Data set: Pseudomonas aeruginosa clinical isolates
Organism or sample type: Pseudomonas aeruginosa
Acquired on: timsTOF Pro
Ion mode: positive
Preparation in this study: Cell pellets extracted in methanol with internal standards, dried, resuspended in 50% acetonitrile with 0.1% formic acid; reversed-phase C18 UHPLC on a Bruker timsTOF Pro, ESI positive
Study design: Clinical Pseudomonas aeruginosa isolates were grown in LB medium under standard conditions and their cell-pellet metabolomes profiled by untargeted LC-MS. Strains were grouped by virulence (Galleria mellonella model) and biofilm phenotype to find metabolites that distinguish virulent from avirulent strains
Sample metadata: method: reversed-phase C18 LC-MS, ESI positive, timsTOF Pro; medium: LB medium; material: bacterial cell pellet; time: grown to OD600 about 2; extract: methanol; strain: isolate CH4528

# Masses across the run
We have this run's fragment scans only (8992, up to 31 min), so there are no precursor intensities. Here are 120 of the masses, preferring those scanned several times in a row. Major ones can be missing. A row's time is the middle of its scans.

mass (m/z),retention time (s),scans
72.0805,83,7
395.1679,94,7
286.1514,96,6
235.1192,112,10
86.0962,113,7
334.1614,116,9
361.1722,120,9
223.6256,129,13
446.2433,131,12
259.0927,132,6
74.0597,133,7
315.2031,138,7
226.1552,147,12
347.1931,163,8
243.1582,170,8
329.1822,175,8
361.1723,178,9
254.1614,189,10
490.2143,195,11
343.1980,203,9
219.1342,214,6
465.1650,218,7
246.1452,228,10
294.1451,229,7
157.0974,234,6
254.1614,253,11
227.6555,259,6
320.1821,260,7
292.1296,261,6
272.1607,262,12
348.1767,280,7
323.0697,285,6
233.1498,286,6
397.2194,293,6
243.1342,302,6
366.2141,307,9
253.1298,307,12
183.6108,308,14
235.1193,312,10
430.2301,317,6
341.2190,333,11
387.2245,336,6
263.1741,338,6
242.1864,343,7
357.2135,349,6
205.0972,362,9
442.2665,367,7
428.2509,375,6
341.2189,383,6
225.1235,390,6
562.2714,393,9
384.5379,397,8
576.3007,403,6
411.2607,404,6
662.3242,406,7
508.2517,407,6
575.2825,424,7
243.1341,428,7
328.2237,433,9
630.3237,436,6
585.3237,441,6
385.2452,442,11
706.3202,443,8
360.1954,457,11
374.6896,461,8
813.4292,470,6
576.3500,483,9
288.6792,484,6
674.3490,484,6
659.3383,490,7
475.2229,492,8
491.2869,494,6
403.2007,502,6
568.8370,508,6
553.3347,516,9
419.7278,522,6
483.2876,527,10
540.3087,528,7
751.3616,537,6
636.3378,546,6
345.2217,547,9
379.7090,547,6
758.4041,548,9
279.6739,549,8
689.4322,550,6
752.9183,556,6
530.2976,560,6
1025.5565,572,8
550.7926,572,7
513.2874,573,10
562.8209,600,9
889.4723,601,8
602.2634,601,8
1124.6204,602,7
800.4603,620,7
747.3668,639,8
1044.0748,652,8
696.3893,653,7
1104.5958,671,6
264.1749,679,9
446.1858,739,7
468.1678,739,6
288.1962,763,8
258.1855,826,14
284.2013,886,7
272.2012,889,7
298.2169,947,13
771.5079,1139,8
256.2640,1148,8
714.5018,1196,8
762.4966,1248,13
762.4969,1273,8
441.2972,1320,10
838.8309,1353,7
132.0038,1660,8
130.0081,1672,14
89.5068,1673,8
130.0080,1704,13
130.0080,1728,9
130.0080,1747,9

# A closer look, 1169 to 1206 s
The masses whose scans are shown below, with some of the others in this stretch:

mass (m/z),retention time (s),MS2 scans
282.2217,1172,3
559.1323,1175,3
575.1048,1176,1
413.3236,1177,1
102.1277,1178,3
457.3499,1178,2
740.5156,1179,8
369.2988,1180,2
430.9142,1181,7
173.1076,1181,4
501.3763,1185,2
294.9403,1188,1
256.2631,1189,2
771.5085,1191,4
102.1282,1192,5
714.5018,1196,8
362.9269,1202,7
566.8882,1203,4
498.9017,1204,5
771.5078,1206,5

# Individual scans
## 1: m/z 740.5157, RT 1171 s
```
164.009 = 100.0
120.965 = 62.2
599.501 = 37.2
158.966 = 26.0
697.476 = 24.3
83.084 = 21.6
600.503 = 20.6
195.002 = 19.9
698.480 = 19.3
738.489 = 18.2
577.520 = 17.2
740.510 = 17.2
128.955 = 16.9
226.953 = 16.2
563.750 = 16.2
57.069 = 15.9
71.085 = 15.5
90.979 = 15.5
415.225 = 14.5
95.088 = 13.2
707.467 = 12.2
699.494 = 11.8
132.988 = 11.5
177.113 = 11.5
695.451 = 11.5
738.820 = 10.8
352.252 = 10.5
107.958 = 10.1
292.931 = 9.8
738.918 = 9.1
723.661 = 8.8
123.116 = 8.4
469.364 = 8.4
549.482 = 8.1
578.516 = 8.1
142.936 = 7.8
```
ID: Fragments with one fitting formula: 71.085 C5H11+, 57.069 C4H9+.

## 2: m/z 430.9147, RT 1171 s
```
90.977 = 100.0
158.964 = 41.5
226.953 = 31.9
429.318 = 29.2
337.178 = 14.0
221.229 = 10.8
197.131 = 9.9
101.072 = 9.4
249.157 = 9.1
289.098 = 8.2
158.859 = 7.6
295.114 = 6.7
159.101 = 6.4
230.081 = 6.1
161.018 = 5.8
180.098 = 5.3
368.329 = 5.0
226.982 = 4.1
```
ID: Likely salt cluster ion.

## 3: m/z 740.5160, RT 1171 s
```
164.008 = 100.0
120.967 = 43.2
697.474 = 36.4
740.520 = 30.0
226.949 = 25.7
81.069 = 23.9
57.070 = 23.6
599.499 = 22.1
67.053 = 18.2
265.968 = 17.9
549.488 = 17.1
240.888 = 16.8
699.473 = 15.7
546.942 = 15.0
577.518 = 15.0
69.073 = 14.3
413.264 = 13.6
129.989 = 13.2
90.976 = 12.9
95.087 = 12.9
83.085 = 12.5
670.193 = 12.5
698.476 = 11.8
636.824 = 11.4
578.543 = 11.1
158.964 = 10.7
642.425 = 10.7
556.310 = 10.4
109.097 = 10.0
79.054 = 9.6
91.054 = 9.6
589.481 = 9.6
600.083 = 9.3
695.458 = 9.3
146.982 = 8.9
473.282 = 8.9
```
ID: Precursor loses C2H8NO4P to 599.499. Fragments with one fitting formula: 83.085 C6H11+, 79.054 C6H7+, 57.070 C4H9+.

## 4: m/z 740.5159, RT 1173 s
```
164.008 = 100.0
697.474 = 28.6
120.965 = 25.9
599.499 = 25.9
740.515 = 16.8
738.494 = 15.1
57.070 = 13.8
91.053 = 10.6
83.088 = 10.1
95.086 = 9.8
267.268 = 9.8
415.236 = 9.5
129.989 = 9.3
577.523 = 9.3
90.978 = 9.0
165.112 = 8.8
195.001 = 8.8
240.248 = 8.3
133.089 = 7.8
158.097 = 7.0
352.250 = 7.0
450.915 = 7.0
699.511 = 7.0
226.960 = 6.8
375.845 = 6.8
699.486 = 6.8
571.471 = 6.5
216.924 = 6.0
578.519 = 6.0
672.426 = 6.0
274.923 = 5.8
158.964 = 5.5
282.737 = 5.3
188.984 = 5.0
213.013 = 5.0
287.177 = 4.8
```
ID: Precursor loses C2H8NO4P to 599.499. Fragments with one fitting formula: 158.097 C11H12N+, 95.086 C7H11+, 57.070 C4H9+.

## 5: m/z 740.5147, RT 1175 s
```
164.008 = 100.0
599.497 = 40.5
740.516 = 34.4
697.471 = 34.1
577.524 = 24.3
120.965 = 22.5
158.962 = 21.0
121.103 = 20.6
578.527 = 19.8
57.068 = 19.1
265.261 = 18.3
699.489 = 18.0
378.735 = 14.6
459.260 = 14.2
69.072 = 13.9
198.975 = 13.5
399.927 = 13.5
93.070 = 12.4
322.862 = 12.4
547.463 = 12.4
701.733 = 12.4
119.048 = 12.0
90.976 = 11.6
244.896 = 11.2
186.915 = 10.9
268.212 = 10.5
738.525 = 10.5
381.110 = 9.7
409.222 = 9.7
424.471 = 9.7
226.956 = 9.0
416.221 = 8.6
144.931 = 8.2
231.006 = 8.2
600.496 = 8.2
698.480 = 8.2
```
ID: Precursor loses C2H8NO4P to 599.497. Fragments with one fitting formula: 93.070 C7H9+.

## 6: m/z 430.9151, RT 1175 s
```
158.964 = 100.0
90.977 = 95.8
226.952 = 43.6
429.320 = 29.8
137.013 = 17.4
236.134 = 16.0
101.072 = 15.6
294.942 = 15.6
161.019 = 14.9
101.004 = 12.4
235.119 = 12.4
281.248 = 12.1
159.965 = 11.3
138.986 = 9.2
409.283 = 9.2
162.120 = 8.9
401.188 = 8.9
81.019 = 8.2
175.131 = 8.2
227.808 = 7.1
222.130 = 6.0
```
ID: Likely salt cluster ion.

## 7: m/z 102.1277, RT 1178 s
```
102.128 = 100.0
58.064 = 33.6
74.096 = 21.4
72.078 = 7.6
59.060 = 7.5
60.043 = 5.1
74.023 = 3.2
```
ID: Tentatively Triethylamine, CCN(CC)CC (C6H15N, [M+H]+). Likely class: Organonitrogen compounds. This scan alone may not settle the call.
Peaks:
m/z 102.128 precursor
m/z 74.096 C4H12N+ (loss of C2H4)
m/z 58.064 C3H8N+ (loss of C3H8)
Ranked candidates for C6H15N [M+H]+:
Triethylamine, CCN(CC)CC: 0.56
hexylamine, CCCCCCN: 0.03
something else: 0.41

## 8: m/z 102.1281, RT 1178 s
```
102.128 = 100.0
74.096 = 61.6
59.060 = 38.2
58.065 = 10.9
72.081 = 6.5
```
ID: Likely formula C6H15N ([M+H]+, ion C6H16N+). Likely class: Organonitrogen compounds. This scan alone may not settle the call.
Peaks:
m/z 102.128 precursor
m/z 74.096 C4H12N+ (loss of C2H4)
m/z 72.081 C4H10N+ (loss of C2H6)
m/z 58.065 C3H8N+ (loss of C3H8)
Ranked candidates for C6H15N [M+H]+:
Triethylamine, CCN(CC)CC: 0.33
hexylamine, CCCCCCN: 0.19
methanidyl(pentan-2-yl)azanium, [CH2-][NH2+]C(C)CCC: 0.08
something else: 0.40

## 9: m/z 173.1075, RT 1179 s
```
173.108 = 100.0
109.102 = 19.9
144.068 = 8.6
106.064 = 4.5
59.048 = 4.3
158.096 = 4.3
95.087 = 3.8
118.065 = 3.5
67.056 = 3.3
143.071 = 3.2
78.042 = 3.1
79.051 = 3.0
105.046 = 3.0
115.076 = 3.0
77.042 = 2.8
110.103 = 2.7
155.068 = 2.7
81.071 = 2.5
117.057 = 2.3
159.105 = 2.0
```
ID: Best ion formula, uncertain: C11H13N2+.

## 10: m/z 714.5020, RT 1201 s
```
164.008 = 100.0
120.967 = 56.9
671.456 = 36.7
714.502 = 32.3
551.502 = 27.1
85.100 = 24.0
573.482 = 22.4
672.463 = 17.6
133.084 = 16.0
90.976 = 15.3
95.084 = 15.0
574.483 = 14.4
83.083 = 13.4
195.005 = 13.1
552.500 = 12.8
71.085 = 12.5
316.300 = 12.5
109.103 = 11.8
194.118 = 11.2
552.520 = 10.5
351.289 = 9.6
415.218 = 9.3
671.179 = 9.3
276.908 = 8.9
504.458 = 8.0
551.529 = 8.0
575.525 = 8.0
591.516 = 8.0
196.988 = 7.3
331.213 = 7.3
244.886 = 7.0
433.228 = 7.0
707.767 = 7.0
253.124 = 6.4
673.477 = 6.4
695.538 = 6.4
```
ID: Best ion formula, uncertain: C37H74NNaO8P+. This scan alone may not settle the call.

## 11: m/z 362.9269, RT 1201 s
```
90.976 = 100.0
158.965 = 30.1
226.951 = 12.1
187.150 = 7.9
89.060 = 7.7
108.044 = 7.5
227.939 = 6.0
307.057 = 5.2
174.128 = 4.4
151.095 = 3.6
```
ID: Likely salt cluster ion.

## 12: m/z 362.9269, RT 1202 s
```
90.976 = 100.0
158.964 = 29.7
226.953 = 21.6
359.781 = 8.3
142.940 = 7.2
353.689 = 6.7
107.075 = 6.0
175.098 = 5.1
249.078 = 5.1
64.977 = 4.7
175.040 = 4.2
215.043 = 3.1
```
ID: Likely salt cluster ion.

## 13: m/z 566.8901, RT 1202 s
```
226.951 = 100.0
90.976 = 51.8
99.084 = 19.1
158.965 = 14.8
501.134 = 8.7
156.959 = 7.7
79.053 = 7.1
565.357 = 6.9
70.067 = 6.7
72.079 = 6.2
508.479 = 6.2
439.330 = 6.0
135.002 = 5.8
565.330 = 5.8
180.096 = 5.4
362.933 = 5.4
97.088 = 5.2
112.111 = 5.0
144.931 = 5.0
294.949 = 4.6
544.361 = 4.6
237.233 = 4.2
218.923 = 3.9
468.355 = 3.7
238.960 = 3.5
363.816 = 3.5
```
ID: Likely salt cluster ion. This scan alone may not settle the call.

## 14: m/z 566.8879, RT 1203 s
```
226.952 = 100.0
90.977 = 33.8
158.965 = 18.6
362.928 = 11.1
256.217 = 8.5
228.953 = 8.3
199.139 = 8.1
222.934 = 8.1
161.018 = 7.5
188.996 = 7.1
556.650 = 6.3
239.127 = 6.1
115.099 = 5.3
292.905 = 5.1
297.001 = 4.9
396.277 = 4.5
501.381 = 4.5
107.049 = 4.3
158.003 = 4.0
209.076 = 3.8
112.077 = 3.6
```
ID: Likely salt cluster ion.

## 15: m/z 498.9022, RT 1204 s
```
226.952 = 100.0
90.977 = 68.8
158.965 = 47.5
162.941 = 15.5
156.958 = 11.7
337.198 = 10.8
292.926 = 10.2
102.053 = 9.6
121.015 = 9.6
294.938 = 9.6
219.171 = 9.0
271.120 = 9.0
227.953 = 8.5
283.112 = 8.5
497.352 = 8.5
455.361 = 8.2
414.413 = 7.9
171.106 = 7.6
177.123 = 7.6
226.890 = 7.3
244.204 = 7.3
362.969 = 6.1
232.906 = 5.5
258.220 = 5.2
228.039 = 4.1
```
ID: Likely salt cluster ion.

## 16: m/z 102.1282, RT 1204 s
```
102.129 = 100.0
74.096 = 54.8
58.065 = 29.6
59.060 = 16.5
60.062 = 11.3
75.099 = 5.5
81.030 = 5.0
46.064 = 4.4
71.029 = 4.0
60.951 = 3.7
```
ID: Likely formula C6H15N ([M+H]+, ion C6H16N+). Likely class: Organonitrogen compounds. This scan alone may not settle the call.
Peaks:
m/z 102.129 precursor
m/z 74.096 C4H12N+ (loss of C2H4)
m/z 58.065 C3H8N+ (loss of C3H8)
Ranked candidates for C6H15N [M+H]+:
Triethylamine, CCN(CC)CC: 0.33
hexylamine, CCCCCCN: 0.21
1,3-Dimethylbutylamine, CC(C)CC(C)N: 0.03
something else: 0.43

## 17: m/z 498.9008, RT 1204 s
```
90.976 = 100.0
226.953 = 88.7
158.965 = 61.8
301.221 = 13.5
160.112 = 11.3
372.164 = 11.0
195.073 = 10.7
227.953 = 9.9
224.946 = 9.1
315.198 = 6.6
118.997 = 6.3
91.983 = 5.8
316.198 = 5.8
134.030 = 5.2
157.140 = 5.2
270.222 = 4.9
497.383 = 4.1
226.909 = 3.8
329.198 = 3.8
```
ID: Likely salt cluster ion.

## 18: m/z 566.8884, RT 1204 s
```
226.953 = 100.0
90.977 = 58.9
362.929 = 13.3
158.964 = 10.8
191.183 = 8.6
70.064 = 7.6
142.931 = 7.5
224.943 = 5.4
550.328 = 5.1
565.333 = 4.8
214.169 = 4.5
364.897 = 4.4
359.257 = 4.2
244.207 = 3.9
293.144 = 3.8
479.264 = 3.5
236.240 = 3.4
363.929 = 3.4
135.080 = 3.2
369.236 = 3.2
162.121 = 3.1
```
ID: Likely salt cluster ion.

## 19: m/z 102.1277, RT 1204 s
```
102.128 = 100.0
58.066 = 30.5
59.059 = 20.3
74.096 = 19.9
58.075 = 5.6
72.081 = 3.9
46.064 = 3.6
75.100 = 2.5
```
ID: Tentatively Triethylamine, CCN(CC)CC or a related isomer (C6H15N, [M+H]+). Likely class: Organonitrogen compounds.
Peaks:
m/z 102.128 precursor
m/z 74.096 C4H12N+ (loss of C2H4)
m/z 72.081 C4H10N+ (loss of C2H6)
m/z 58.066 C3H8N+ (loss of C3H8)
Ranked candidates for C6H15N [M+H]+:
Triethylamine, CCN(CC)CC: 0.49
something else: 0.51

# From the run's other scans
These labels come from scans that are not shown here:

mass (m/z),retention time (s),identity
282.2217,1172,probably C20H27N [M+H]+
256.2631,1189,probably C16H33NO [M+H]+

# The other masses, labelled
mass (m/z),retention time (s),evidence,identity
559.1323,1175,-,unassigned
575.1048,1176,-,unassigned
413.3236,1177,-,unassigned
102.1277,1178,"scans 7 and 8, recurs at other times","tentatively Triethylamine, C6H15N [M+H]+, usually a lab contaminant (perhaps background, or a peak's tail)"
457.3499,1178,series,"probably a PEG-type polymer or detergent, in a series with steps of C2H4O"
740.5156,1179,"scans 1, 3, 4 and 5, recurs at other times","unassigned (perhaps background, or a peak's tail)"
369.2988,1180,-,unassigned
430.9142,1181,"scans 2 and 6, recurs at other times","probably a salt cluster ion (perhaps background, or a peak's tail)"
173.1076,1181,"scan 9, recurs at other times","tentatively C11H13N2+ (perhaps background, or a peak's tail)"
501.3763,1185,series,"probably a PEG-type polymer or detergent, in a series with steps of C2H4O"
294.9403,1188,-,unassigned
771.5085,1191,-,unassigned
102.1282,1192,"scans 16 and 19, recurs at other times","tentatively Triethylamine or an isomer, C6H15N [M+H]+, usually a lab contaminant (perhaps background, or a peak's tail)"
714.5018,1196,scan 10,tentatively C37H74NNaO8P+
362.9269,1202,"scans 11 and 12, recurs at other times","probably a salt cluster ion (perhaps background, or a peak's tail)"
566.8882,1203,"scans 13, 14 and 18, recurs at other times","probably a salt cluster ion (perhaps background, or a peak's tail)"
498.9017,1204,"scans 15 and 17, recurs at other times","probably a salt cluster ion (perhaps background, or a peak's tail)"
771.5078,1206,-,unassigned